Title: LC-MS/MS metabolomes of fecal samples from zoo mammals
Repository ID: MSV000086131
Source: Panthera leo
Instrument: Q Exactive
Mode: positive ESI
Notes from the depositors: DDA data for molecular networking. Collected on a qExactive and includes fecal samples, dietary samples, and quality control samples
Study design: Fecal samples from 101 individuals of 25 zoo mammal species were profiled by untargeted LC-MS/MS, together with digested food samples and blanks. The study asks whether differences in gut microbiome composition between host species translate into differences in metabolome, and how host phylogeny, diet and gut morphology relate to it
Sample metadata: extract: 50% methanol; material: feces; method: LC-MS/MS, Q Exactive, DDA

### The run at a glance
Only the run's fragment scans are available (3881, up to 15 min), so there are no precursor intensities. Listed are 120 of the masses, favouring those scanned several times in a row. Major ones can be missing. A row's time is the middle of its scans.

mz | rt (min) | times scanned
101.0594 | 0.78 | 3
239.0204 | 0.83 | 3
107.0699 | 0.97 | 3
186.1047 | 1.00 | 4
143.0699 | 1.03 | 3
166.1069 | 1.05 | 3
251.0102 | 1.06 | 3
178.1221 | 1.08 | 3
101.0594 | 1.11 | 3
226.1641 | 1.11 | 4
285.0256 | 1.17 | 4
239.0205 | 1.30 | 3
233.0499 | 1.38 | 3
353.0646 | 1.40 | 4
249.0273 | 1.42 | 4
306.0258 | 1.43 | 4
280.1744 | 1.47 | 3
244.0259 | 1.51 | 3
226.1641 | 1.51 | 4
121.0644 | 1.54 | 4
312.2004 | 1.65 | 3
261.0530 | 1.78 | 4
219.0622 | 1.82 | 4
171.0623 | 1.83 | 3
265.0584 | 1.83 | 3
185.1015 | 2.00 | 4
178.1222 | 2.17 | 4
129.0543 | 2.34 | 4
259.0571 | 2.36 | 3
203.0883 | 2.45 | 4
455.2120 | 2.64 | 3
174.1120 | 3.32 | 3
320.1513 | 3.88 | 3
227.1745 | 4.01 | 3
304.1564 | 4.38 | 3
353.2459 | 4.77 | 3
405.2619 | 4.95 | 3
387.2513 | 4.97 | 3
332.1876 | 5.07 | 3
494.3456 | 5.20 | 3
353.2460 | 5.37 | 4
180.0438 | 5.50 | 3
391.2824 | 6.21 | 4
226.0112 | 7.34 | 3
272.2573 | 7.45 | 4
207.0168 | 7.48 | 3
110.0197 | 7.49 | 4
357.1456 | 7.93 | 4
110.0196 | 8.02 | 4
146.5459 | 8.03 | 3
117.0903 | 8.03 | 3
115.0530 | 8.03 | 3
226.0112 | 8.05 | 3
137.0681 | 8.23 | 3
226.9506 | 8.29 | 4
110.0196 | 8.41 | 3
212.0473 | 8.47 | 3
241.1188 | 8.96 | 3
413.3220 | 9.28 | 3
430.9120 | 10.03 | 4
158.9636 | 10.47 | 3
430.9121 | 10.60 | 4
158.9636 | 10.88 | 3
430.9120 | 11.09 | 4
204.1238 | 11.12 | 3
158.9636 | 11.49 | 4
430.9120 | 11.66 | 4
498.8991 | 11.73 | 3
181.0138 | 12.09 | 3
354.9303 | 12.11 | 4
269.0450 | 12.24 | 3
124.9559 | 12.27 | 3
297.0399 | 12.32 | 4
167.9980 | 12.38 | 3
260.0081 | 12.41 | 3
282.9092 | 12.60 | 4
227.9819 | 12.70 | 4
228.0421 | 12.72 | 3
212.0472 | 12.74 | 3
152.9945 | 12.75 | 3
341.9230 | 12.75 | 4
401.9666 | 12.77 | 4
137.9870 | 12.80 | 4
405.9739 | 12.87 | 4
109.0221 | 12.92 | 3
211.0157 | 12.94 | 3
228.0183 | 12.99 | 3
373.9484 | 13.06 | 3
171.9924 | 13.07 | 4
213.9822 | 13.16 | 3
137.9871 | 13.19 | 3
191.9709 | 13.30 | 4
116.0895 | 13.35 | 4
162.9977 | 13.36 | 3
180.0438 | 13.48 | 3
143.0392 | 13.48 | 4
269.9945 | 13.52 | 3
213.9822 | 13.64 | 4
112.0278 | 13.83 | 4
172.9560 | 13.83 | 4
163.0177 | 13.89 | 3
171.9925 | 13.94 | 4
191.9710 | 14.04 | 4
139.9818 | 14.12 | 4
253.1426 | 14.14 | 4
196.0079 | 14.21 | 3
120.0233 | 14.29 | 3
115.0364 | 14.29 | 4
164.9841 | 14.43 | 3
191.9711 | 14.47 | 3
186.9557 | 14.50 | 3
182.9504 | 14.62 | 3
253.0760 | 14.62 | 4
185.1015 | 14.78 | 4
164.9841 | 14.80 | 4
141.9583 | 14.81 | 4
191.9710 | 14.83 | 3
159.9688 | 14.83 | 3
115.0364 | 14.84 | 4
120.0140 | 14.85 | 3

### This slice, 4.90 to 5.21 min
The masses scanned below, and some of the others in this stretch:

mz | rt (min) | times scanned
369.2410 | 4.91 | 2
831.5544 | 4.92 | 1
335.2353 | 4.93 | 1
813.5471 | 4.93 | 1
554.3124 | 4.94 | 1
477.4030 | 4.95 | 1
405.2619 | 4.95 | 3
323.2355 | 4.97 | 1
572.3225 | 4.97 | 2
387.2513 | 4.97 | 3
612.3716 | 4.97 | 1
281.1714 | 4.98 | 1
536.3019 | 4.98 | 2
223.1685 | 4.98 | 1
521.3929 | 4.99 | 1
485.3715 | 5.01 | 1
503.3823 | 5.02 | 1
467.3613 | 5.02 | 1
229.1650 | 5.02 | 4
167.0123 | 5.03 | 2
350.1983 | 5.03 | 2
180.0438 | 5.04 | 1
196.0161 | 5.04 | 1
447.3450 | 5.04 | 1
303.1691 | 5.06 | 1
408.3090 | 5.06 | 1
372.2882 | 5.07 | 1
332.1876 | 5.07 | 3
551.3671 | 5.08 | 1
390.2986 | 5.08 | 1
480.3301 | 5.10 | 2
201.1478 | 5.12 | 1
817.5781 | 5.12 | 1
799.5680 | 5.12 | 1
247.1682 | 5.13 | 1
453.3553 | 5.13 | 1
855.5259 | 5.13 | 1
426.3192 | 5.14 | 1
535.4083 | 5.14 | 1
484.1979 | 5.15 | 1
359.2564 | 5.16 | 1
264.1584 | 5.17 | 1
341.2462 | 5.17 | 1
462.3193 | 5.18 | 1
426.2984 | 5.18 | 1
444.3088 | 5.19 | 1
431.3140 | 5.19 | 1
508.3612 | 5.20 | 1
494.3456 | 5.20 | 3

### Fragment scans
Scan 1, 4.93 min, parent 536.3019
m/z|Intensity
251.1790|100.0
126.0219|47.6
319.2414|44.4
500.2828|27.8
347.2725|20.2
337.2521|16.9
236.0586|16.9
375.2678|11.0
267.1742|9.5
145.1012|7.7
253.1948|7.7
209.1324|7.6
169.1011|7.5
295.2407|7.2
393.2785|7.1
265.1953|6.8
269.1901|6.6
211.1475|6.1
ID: Level 3: related to the [M+H-2H2O]+ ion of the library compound, CC(CCC(O)C(C)C(=O)NCCS(=O)(=O)O)C1CCC2C3C(O)CC4CC(O)CCC4(C)C3CC(O)C12C, with -H2 (-2.0157 Da). Ion formula C29H46NO6S+. The formula is firmer than the structure.
Peak assignments:
- 126.0219 C2H8NO3S+
- 145.1012 C11H13+
- 169.1011 C13H13+
- 209.1324 C16H17+
- 211.1475 C16H19+
- 236.0586 C8H14NO5S+
- 251.1790 C19H23+
- 253.1948 C19H25+
- 265.1953 C20H25+
- 267.1742 C19H23O+
- 319.2414 C24H31+
- 337.2521 C24H33O+
- 347.2725 C26H35+
- 375.2678 C27H35O+
- 393.2785 C27H37O2+
- 500.2828 C29H42NO4S+ loss of 2 H2O

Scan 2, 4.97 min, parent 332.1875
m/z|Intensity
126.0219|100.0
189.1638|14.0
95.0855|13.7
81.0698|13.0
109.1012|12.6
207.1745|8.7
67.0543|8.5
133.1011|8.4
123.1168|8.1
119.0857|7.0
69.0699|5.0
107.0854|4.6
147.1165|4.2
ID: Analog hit: FA 18:2 amide of taurine | [M+H]+ | delta -56.0626 | -C4H8. Formula C16H29NO4S, [M+H]+. Probably C4H8 fewer (shorter chain); the site is not known.
Peak assignments:
- 67.0543 C5H7+
- 69.0699 C5H9+
- 81.0698 C6H9+
- 95.0855 C7H11+
- 107.0854 C8H11+
- 109.1012 C8H13+
- 119.0857 C9H11+
- 123.1168 C9H15+
- 126.0219 C2H8NO3S+
- 133.1011 C10H13+
- 147.1165 C11H15+
- 189.1638 C14H21+
- 207.1745 C14H23O+

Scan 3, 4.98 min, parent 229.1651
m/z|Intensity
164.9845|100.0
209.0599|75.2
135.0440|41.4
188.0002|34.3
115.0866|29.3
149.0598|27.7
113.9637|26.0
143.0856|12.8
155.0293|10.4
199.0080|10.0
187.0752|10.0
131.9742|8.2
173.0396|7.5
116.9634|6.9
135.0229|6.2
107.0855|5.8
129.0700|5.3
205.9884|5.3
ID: Ion formula C10H21N4O2+; adduct and structure open. This scan alone may not settle the call. Some main peaks are unassigned, so the spectrum may be mixed.

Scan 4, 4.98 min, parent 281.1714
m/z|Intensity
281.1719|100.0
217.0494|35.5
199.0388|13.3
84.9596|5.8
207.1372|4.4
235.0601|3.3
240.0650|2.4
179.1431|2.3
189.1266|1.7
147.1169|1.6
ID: Ion formula probably C14H26NaO4+. This ion alone may not settle the call.

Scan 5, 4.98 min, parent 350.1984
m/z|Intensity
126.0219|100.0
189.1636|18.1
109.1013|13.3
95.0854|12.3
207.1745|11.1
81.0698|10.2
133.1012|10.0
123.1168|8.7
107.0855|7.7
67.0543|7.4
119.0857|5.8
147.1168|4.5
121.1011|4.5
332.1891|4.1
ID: Ion C16H32NO5S+, likely [M+H]+ of C16H31NO5S; structure open. Estimated probability 0.72.
Peak assignments:
- 67.0543 C5H7+
- 81.0698 C6H9+
- 95.0854 C7H11+
- 107.0855 C8H11+
- 109.1013 C8H13+
- 119.0857 C9H11+
- 121.1011 C9H13+
- 123.1168 C9H15+
- 126.0219 C2H8NO3S+
- 133.1012 C10H13+
- 147.1168 C11H15+
- 189.1636 C14H21+
- 207.1745 C14H23O+
- 332.1891 C16H30NO4S+ loss of H2O

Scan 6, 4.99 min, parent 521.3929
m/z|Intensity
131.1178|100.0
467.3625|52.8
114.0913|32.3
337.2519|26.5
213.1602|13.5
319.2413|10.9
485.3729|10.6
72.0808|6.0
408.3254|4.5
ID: Ion C30H53N2O5+, likely [M+H]+ of C30H52N2O5; structure open. Estimated probability 0.93.
Peak assignments:
- 72.0808 C4H10N+
- 114.0913 C6H12NO+
- 131.1178 C6H15N2O+
- 213.1602 C11H21N2O2+
- 408.3254 C28H42NO+
- 467.3625 C30H47N2O2+ loss of 3 H2O
- 485.3729 C30H49N2O3+ loss of 2 H2O

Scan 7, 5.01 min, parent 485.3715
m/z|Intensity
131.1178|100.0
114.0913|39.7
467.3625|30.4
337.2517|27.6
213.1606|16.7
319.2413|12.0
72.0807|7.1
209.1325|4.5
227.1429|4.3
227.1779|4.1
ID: Appears at about the same time as scan 6, and together they fit one molecule, C30H52N2O5, as [M+H]+ there and [M+H-2H2O]+ here. The ion is then C30H49N2O3+.
Peak assignments:
- 72.0807 C4H10N+
- 114.0913 C6H12NO+
- 131.1178 C6H15N2O+
- 209.1325 C16H17+
- 213.1606 C11H21N2O2+
- 227.1429 C16H19O+
- 337.2517 C24H33O+
- 467.3625 C30H47N2O2+ loss of H2O
Candidates for C30H52N2O5 [M+H-2H2O]+, with the chance of each:
- N-acetyl-putrescine-CA, CC(=O)NCCCCNC(=O)CCC(C)C1CCC2C3C(O)CC4CC(O)CCC4(C)C3CC(O)C12C (in silico): 0.16
- CC(=O)NCCCCNC(=O)CCC(C)C1CCC2C3C(O)C(O)C4CC(O)CCC4(C)C3CCC12C (in silico): 0.03
- none of these: 0.81

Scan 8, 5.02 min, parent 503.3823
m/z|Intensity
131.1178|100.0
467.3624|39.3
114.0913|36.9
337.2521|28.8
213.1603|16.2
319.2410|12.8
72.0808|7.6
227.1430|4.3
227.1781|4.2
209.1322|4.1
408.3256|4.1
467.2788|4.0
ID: Appears at about the same time as scan 6, and the two masses fit one molecule, C30H52N2O5, as [M+H]+ there and [M+H-H2O]+ here. The ion is then C30H51N2O4+.
Peak assignments:
- 72.0808 C4H10N+
- 114.0913 C6H12NO+
- 131.1178 C6H15N2O+
- 209.1322 C16H17+
- 213.1603 C11H21N2O2+
- 227.1430 C16H19O+
- 408.3256 C28H42NO+
- 467.3624 C30H47N2O2+ loss of 2 H2O

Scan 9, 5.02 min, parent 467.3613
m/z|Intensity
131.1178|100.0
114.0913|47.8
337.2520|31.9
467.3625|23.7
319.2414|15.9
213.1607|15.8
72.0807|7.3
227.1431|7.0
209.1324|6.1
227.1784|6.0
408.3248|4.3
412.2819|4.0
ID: Ion formula probably C30H47N2O2+. Estimated probability 0.54.
Peak assignments:
- 72.0807 C4H10N+
- 114.0913 C6H12NO+
- 131.1178 C6H15N2O+
- 209.1324 C16H17+
- 227.1431 C16H19O+
- 227.1784 C17H23+
- 319.2414 C24H31+
- 337.2520 C24H33O+
- 408.3248 C28H42NO+ loss of C2H5NO
- 467.3625 precursor

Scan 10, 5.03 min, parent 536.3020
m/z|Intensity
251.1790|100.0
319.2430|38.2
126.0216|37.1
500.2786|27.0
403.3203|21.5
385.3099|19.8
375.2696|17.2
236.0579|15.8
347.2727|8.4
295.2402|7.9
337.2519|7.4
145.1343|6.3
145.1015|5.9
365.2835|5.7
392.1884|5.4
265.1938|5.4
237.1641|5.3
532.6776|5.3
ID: Ion formula C29H46NO6S+; adduct and structure open. Estimated probability 0.97.
Peak assignments:
- 126.0216 C2H8NO3S+
- 145.1015 C11H13+
- 236.0579 C8H14NO5S+
- 237.1641 C18H21+
- 251.1790 C19H23+
- 337.2519 C24H33O+
- 347.2727 C26H35+
- 365.2835 C26H37O+
- 385.3099 C26H41O2+
- 392.1884 C21H30NO4S+
- 403.3203 C26H43O3+

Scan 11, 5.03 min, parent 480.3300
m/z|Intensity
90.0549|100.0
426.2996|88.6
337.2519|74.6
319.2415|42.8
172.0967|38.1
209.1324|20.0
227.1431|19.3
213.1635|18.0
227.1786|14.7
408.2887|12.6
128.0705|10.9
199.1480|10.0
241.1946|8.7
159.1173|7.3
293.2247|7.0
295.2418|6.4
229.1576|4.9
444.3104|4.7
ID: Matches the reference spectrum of Ala-CA. Formula C27H45NO6, ion [M+H]+, structure C(C)(NC(=O)CCC(C)C1CCC2C3C(O)CC4CC(O)CCC4(C)C3CC(O)C12C)C(=O)O.
Peak assignments:
- 90.0549 C3H8NO2+
- 159.1173 C12H15+
- 172.0967 C8H14NO3+ (*C(C)CCC(=O)NC(C)C(=O)O)
- 199.1480 C15H19+
- 209.1324 C16H17+
- 213.1635 C16H21+
- 227.1431 C16H19O+
- 227.1786 C17H23+
- 229.1576 C16H21O+
- 241.1946 C18H25+
- 319.2415 C24H31+
- 337.2519 C24H33O+
- 426.2996 C27H40NO3+ loss of 3 H2O
- 444.3104 C27H42NO4+ loss of 2 H2O

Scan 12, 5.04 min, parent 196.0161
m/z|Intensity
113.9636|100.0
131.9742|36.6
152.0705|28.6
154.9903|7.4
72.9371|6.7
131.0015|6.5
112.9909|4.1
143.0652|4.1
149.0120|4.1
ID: Reads as iron adduct ion (FeC6H10N3O+). Estimated probability 0.86.

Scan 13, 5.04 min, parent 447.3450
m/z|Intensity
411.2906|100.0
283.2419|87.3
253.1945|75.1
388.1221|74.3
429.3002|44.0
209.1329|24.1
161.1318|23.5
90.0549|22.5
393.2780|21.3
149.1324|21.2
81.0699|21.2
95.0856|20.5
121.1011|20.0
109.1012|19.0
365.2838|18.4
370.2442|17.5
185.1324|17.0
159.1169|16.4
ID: Ion formula probably C28H47O4+.

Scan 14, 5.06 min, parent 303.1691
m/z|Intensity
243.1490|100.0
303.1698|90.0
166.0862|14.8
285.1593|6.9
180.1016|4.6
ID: [M+H]+ of C17H22N2O3; a weak lead is CCC1=C(C)C(=O)NC1=Cc1[nH]c(C)c(CCC(=O)O)c1C or something close to it. Estimated probability 0.52. Likely class: Tetrapyrroles and derivatives.
Peak assignments:
- 166.0862 C9H12NO2+
- 180.1016 C10H14NO2+
- 243.1490 C15H19N2O+ loss of C2H4O2
- 285.1593 C17H21N2O2+ loss of H2O
- 303.1698 precursor
Candidates for C17H22N2O3 [M+H]+, with the chance of each:
- CCC1=C(C)C(=O)NC1=Cc1[nH]c(C)c(CCC(=O)O)c1C: 0.29
- CCC1=C(CC)C(=Cc2[nH]cc(CCC(=O)O)c2C)NC1=O: 0.05
- CCC1=C(C)C(=O)NC1=Cc1cc(C)c(CCCC(=O)O)[nH]1: 0.04
- none of these: 0.62

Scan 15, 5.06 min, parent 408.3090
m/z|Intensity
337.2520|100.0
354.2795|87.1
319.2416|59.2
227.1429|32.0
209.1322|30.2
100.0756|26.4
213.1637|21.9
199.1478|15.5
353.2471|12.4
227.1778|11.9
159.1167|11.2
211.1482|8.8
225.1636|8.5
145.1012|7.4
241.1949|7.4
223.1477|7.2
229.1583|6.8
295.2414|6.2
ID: [M+H]+ of C24H41NO4; a weak lead is CC(CCC(N)=O)C1CCC2C3C(O)CC4CC(O)CCC4(C)C3CC(O)C12C or something close to it. Estimated probability 0.52.
Peak assignments:
- 100.0756 C5H10NO+
- 145.1012 C11H13+
- 159.1167 C12H15+
- 199.1478 C15H19+
- 209.1322 C16H17+
- 211.1482 C16H19+
- 213.1637 C16H21+
- 223.1477 C17H19+
- 295.2414 C22H31+
- 319.2416 C24H31+
- 337.2520 C24H33O+
- 354.2795 C24H36NO+ loss of 3 H2O
Candidates for C24H41NO4 [M+H]+, with the chance of each:
- CC(CCC(N)=O)C1CCC2C3C(O)CC4CC(O)CCC4(C)C3CC(O)C12C: 0.41
- CC(CCC(=O)O)C1CCC2C3C(O)CC4CC(N)CCC4(C)C3CC(O)C12C: 0.05
- none of these: 0.54

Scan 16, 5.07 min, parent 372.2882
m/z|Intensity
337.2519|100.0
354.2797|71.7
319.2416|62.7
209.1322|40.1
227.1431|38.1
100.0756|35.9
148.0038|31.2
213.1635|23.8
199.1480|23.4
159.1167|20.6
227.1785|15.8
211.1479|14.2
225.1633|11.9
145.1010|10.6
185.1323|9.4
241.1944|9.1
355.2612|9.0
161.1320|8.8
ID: Comes out with scan 15, and together they fit one molecule, C24H41NO4, as [M+H]+ there and [M+H-2H2O]+ here. [M+H-2H2O]+ of C24H41NO4; a weak lead is CC(CCC(N)=O)C1CCC2C3C(O)CC4CC(O)CCC4(C)C3CC(O)C12C or something close to it. Estimated probability 0.52.
Peak assignments:
- 100.0756 C5H10NO+
- 145.1010 C11H13+
- 159.1167 C12H15+
- 161.1320 C12H17+
- 185.1323 C14H17+
- 199.1480 C15H19+
- 211.1479 C16H19+
- 213.1635 C16H21+
- 225.1633 C17H21+
- 227.1431 C16H19O+
- 227.1785 C17H23+
- 241.1944 C18H25+
- 319.2416 C24H31+ loss of 2 H2O + NH3
- 337.2519 C24H33O+ loss of H2O + NH3
- 354.2797 C24H36NO+ loss of H2O
Candidates for C24H41NO4 [M+H-2H2O]+, with the chance of each:
- CC(CCC(N)=O)C1CCC2C3C(O)CC4CC(O)CCC4(C)C3CC(O)C12C: 0.38
- none of these: 0.62

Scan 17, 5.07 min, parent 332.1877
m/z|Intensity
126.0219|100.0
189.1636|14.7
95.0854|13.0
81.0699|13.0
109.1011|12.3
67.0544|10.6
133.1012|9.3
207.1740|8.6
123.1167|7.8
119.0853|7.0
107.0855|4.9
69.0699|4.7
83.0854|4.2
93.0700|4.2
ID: Elutes with scan 5, and together they fit one molecule, C16H31NO5S, as [M+H]+ there and [M+H-H2O]+ here. So this ion is probably C16H30NO4S+.
Peak assignments:
- 67.0544 C5H7+
- 69.0699 C5H9+
- 81.0699 C6H9+
- 83.0854 C6H11+
- 93.0700 C7H9+
- 95.0854 C7H11+
- 107.0855 C8H11+
- 109.1011 C8H13+
- 119.0853 C9H11+
- 123.1167 C9H15+
- 126.0219 C2H8NO3S+
- 133.1012 C10H13+
- 189.1636 C14H21+
- 207.1740 C14H23O+

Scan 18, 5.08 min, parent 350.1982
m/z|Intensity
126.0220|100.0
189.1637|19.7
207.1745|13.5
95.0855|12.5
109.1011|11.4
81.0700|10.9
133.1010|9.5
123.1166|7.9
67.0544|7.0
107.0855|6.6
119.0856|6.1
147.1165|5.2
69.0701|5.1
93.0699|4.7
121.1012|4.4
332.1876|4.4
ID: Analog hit: FA 14:1 amide of taurine | [M+H]+ | delta +15.9949 | +O. So [M+H]+ of C16H31NO5S. The formula is firmer than the structure.
Peak assignments:
- 81.0700 C6H9+
- 93.0699 C7H9+
- 95.0855 C7H11+
- 107.0855 C8H11+
- 109.1011 C8H13+
- 121.1012 C9H13+
- 123.1166 C9H15+
- 126.0220 C2H8NO3S+
- 207.1745 C14H23O+

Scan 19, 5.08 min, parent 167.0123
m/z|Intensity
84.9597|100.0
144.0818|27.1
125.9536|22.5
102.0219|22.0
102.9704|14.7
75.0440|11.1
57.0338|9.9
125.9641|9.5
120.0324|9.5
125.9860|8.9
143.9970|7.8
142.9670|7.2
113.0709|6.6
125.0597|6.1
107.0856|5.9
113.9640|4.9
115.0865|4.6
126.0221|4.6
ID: Reads as calcium adduct ion (CaC5H7N2O2+). Estimated probability 0.60.

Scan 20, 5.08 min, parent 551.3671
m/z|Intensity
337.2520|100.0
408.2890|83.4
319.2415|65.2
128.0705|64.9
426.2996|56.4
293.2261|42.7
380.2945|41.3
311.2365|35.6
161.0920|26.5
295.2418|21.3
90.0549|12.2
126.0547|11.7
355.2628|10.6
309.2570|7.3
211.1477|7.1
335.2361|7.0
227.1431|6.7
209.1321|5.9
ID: Ion C30H51N2O7+, likely [M+H]+ of C30H50N2O7; structure open. Estimated probability 0.96.
Peak assignments:
- 90.0549 C3H8NO2+
- 126.0547 C6H8NO2+
- 128.0705 C6H10NO2+
- 161.0920 C6H13N2O3+
- 209.1321 C16H17+
- 211.1477 C16H19+
- 227.1431 C16H19O+
- 293.2261 C22H29+
- 295.2418 C22H31+
- 309.2570 C23H33+
- 311.2365 C22H31O+
- 355.2628 C24H35O2+
- 408.2890 C27H38NO2+
- 426.2996 C27H40NO3+
Candidates for C30H50N2O7 [M+H]+, with the chance of each:
- CC(NC(=O)C(C)NC(=O)CCC(C)C1CCC2C3C(O)CC4CC(O)CCC4(C)C3CC(O)C12C)C(=O)O (in silico): 0.21
- CC(CCC(=O)NCCC(=O)NCCC(=O)O)C1CCC2C3C(O)CC4CC(O)CCC4(C)C3CC(O)C12C: 0.05
- none of these: 0.74

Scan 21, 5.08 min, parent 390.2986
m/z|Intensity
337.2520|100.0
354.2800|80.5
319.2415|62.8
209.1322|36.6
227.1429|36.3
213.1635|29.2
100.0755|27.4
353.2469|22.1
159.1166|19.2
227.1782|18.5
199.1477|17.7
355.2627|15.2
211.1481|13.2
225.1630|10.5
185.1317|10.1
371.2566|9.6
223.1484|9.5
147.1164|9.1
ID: Elutes with scan 15, and together they fit one molecule, C24H41NO4, as [M+H]+ there and [M+H-H2O]+ here. So this ion is probably C24H40NO3+.
Peak assignments:
- 100.0755 C5H10NO+
- 147.1164 C11H15+
- 159.1166 C12H15+
- 185.1317 C14H17+
- 199.1477 C15H19+
- 209.1322 C16H17+
- 211.1481 C16H19+
- 213.1635 C16H21+
- 319.2415 C24H31+
- 337.2520 C24H33O+ loss of 2 H2O + NH3
- 354.2800 C24H36NO+ loss of 2 H2O
- 355.2627 C24H35O2+ loss of H2O + NH3

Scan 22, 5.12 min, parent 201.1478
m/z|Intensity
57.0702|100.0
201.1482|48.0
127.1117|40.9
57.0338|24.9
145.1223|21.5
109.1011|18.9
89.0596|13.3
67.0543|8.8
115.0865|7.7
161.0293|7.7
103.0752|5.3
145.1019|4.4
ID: Ion formula C11H21O3+; adduct and structure open. Estimated probability 1.00.
Peak assignments:
- 57.0338 C3H5O+
- 57.0702 C4H9+
- 67.0543 C5H7+
- 103.0752 C5H11O2+ loss of C6H10O
- 109.1011 C8H13+ loss of C3H8O3
- 127.1117 C8H15O+ loss of C3H6O2
- 145.1223 C8H17O2+ loss of C3H4O
- 201.1482 precursor

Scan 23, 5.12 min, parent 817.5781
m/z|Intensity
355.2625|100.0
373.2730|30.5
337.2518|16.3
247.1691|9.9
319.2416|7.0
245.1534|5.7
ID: Ion formula C48H81O10+; adduct and structure open. Estimated probability 1.00.
Peak assignments:
- 245.1534 C16H21O2+
- 247.1691 C16H23O2+
- 319.2416 C24H31+
- 337.2518 C24H33O+
- 355.2625 C24H35O2+
- 373.2730 C24H37O3+

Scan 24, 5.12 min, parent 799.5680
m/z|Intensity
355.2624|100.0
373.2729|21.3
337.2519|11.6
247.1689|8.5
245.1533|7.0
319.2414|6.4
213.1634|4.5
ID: Ion formula C48H79O9+; adduct and structure open. This ion alone may not settle the call. Estimated probability 0.93.
Peak assignments:
- 213.1634 C16H21+
- 245.1533 C16H21O2+
- 247.1689 C16H23O2+
- 319.2414 C24H31+
- 337.2519 C24H33O+
- 355.2624 C24H35O2+
- 373.2729 C24H37O3+

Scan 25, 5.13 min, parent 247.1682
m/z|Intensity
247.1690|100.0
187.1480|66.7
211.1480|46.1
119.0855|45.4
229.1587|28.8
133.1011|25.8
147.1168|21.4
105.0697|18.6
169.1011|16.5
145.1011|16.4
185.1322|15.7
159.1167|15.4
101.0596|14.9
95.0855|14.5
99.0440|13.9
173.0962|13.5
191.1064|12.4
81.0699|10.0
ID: Ion formula C16H23O2+; adduct and structure open. Estimated probability 1.00.
Peak assignments:
- 81.0699 C6H9+
- 95.0855 C7H11+
- 99.0440 C5H7O2+
- 101.0596 C5H9O2+
- 105.0697 C8H9+
- 119.0855 C9H11+
- 133.1011 C10H13+
- 145.1011 C11H13+
- 147.1168 C11H15+
- 159.1167 C12H15+ loss of C4H8O2
- 169.1011 C13H13+
- 173.0962 C12H13O+ loss of C4H10O
- 185.1322 C14H17+ loss of C2H6O2
- 187.1480 C14H19+ loss of C2H4O2
- 191.1064 C12H15O2+ loss of C4H8
- 211.1480 C16H19+ loss of 2 H2O
- 229.1587 C16H21O+ loss of H2O
- 247.1690 precursor

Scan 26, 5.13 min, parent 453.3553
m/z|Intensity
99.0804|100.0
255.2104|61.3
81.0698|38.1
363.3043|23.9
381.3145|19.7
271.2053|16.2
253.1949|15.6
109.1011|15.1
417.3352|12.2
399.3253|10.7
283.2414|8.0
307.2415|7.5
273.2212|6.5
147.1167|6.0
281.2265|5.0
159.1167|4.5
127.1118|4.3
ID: Ion C27H49O5+, likely [M+H]+ of C27H48O5; structure open. Estimated probability 0.98.
Peak assignments:
- 81.0698 C6H9+
- 99.0804 C6H11O+
- 109.1011 C8H13+
- 127.1118 C8H15O+
- 147.1167 C11H15+
- 159.1167 C12H15+
- 363.3043 C27H39+
- 381.3145 C27H41O+
- 399.3253 C27H43O2+ loss of 3 H2O
- 417.3352 C27H45O3+ loss of 2 H2O

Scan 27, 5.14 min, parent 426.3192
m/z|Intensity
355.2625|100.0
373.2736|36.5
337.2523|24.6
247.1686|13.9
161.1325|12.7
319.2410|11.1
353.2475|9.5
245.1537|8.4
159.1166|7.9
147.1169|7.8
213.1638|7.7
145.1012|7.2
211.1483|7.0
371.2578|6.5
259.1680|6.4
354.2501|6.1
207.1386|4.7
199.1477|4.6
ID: Neutral formula C24H40O5 ([M+NH4]+); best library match cholic acid, SMILES CC(CCC(=O)O)C1CCC2C3C(O)CC4CC(O)CCC4(C)C3CC(O)C12C. Isomers are not excluded.
Peak assignments:
- 145.1012 C11H13+
- 147.1169 C11H15+
- 159.1166 C12H15+
- 161.1325 C12H17+
- 199.1477 C15H19+
- 207.1386 C13H19O2+
- 211.1483 C16H19+
- 213.1638 C16H21+
- 337.2523 C24H33O+
- 355.2625 C24H35O2+
- 373.2736 C24H37O3+ loss of 2 H2O + NH3

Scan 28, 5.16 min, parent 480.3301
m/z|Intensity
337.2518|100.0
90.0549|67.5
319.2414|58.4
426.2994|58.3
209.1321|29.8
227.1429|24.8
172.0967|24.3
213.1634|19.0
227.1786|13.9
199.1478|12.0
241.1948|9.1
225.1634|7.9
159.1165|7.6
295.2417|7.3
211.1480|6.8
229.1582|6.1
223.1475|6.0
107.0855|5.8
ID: Putatively Ala-CA (C27H45NO6, [M+H]+): C1CC(O)CC2CC(O)C3C(CC(O)C4(C)C(C(C)CCC(=O)NC(C)C(=O)O)CCC34)C12C.
Peak assignments:
- 90.0549 C3H8NO2+
- 107.0855 C8H11+
- 159.1165 C12H15+
- 172.0967 C8H14NO3+ (*C(C)CCC(=O)NC(C)C(=O)O)
- 199.1478 C15H19+
- 209.1321 C16H17+
- 211.1480 C16H19+
- 213.1634 C16H21+
- 223.1475 C17H19+
- 225.1634 C17H21+
- 227.1429 C16H19O+
- 227.1786 C17H23+
- 229.1582 C16H21O+
- 241.1948 C18H25+
- 319.2414 C24H31+
- 337.2518 C24H33O+
- 426.2994 C27H40NO3+ loss of 3 H2O

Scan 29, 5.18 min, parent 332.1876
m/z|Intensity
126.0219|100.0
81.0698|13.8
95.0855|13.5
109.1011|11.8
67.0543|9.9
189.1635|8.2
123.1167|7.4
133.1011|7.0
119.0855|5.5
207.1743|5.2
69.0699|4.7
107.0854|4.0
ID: Elutes with scan 5, and together they fit one molecule, C16H31NO5S, as [M+H]+ there and [M+H-H2O]+ here. The ion is then C16H30NO4S+.
Peak assignments:
- 67.0543 C5H7+
- 69.0699 C5H9+
- 81.0698 C6H9+
- 95.0855 C7H11+
- 107.0854 C8H11+
- 109.1011 C8H13+
- 119.0855 C9H11+
- 123.1167 C9H15+
- 126.0219 C2H8NO3S+
- 133.1011 C10H13+
- 189.1635 C14H21+
- 207.1743 C14H23O+

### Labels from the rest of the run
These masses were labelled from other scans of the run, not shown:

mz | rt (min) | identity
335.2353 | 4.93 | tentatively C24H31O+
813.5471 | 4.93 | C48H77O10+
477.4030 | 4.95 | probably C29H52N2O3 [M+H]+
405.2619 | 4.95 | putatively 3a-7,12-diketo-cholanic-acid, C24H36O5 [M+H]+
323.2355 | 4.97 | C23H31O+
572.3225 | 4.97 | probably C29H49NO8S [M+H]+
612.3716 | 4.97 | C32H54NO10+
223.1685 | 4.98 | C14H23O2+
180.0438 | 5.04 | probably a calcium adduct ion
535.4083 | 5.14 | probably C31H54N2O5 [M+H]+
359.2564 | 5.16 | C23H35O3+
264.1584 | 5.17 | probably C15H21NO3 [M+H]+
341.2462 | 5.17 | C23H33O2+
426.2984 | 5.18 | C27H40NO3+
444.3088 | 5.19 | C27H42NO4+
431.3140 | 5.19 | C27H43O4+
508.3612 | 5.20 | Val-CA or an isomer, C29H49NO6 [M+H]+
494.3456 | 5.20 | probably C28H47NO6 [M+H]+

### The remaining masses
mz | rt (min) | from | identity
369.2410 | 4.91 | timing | probably [M+H-2H2O]+ of the molecule that gives 405.2619 (putatively 3a-7,12-diketo-cholanic-acid)
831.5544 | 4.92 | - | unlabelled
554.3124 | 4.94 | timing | probably [M+H-H2O]+ of the molecule that gives 572.3225 (C29H49NO8S)
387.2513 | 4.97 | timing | probably [M+H-H2O]+ of the molecule that gives 405.2619 (putatively 3a-7,12-diketo-cholanic-acid)
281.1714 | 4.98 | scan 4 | tentatively C14H26NaO4+
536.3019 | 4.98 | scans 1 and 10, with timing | probably [M+H-2H2O]+ of the molecule that gives 572.3225 (C29H49NO8S)
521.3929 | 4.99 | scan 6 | probably C30H52N2O5 [M+H]+
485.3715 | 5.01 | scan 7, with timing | probably [M+H-2H2O]+ of the molecule that gives 521.3929 (C30H52N2O5)
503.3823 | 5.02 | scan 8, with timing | probably [M+H-H2O]+ of the molecule that gives 521.3929 (C30H52N2O5)
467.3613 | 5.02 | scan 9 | tentatively C30H47N2O2+
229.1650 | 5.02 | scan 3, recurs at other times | probably C10H21N4O2+ (the spectrum may be mixed) (perhaps background, or a peak's tail)
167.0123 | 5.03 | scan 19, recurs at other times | probably a calcium adduct ion (perhaps background, or a peak's tail)
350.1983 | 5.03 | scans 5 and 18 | probably C16H31NO5S [M+H]+
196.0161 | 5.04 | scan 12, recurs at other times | probably an iron adduct ion (perhaps background, or a peak's tail)
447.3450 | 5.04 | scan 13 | tentatively C28H47O4+
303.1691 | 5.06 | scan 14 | tentatively CCC1=C(C)C(=O)NC1=Cc1[nH]c(C)c(CCC(=O)O)c1C or an isomer, C17H22N2O3 [M+H]+
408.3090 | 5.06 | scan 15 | tentatively CC(CCC(N)=O)C1CCC2C3C(O)CC4CC(O)CCC4(C)C3CC(O)C12C or an isomer, C24H41NO4 [M+H]+
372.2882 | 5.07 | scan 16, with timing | probably [M+H-2H2O]+ of the molecule that gives 408.3090 (C24H41NO4)
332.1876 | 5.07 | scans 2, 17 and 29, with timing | probably [M+H-H2O]+ of the molecule that gives 350.1983 (C16H31NO5S)
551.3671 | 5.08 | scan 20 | probably C30H50N2O7 [M+H]+
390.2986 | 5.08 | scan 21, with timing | probably [M+H-H2O]+ of the molecule that gives 408.3090 (C24H41NO4)
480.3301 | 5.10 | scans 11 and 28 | putatively Ala-CA, C27H45NO6 [M+H]+
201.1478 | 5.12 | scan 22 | C11H21O3+
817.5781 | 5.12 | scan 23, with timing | probably [2M+H]+ of the molecule that gives 426.3192 (putatively cholic acid)
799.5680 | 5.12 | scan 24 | probably C48H79O9+
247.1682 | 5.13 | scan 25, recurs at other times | C16H23O2+ (perhaps background, or a peak's tail)
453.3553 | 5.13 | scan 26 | probably C27H48O5 [M+H]+
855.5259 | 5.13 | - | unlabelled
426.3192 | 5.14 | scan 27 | putatively cholic acid, C24H40O5 [M+NH4]+
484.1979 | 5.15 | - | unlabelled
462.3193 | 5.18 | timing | probably [M+H-H2O]+ of the molecule that gives 480.3301 (putatively Ala-CA)

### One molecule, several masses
- At 4.95 min, 3 masses probably come from one molecule, putatively 3a-7,12-diketo-cholanic-acid (C24H36O5): 405.2619 [M+H]+, 387.2513 [M+H-H2O]+ and 369.2410 [M+H-2H2O]+.
- At 4.97 min, 3 masses probably come from one molecule, C29H49NO8S: 572.3225 [M+H]+, 554.3124 [M+H-H2O]+ and 536.3019 [M+H-2H2O]+.
- At 4.99 min, 3 masses probably come from one molecule, C30H52N2O5: 521.3929 [M+H]+, 503.3823 [M+H-H2O]+ and 485.3715 [M+H-2H2O]+.
- At 5.03 min, 2 masses probably come from one molecule, C16H31NO5S: 350.1983 [M+H]+ and 332.1876 [M+H-H2O]+.
- At 5.06 min, 3 masses probably come from one molecule, tentatively CC(CCC(N)=O)C1CCC2C3C(O)CC4CC(O)CCC4(C)C3CC(O)C12C or an isomer (C24H41NO4): 408.3090 [M+H]+, 390.2986 [M+H-H2O]+ and 372.2882 [M+H-2H2O]+.
- At 5.10 min, 2 masses probably come from one molecule, putatively Ala-CA (C27H45NO6): 480.3301 [M+H]+ and 462.3193 [M+H-H2O]+.
- At 5.14 min, 2 masses probably come from one molecule, putatively cholic acid (C24H40O5): 426.3192 [M+NH4]+ and 817.5781 [2M+H]+.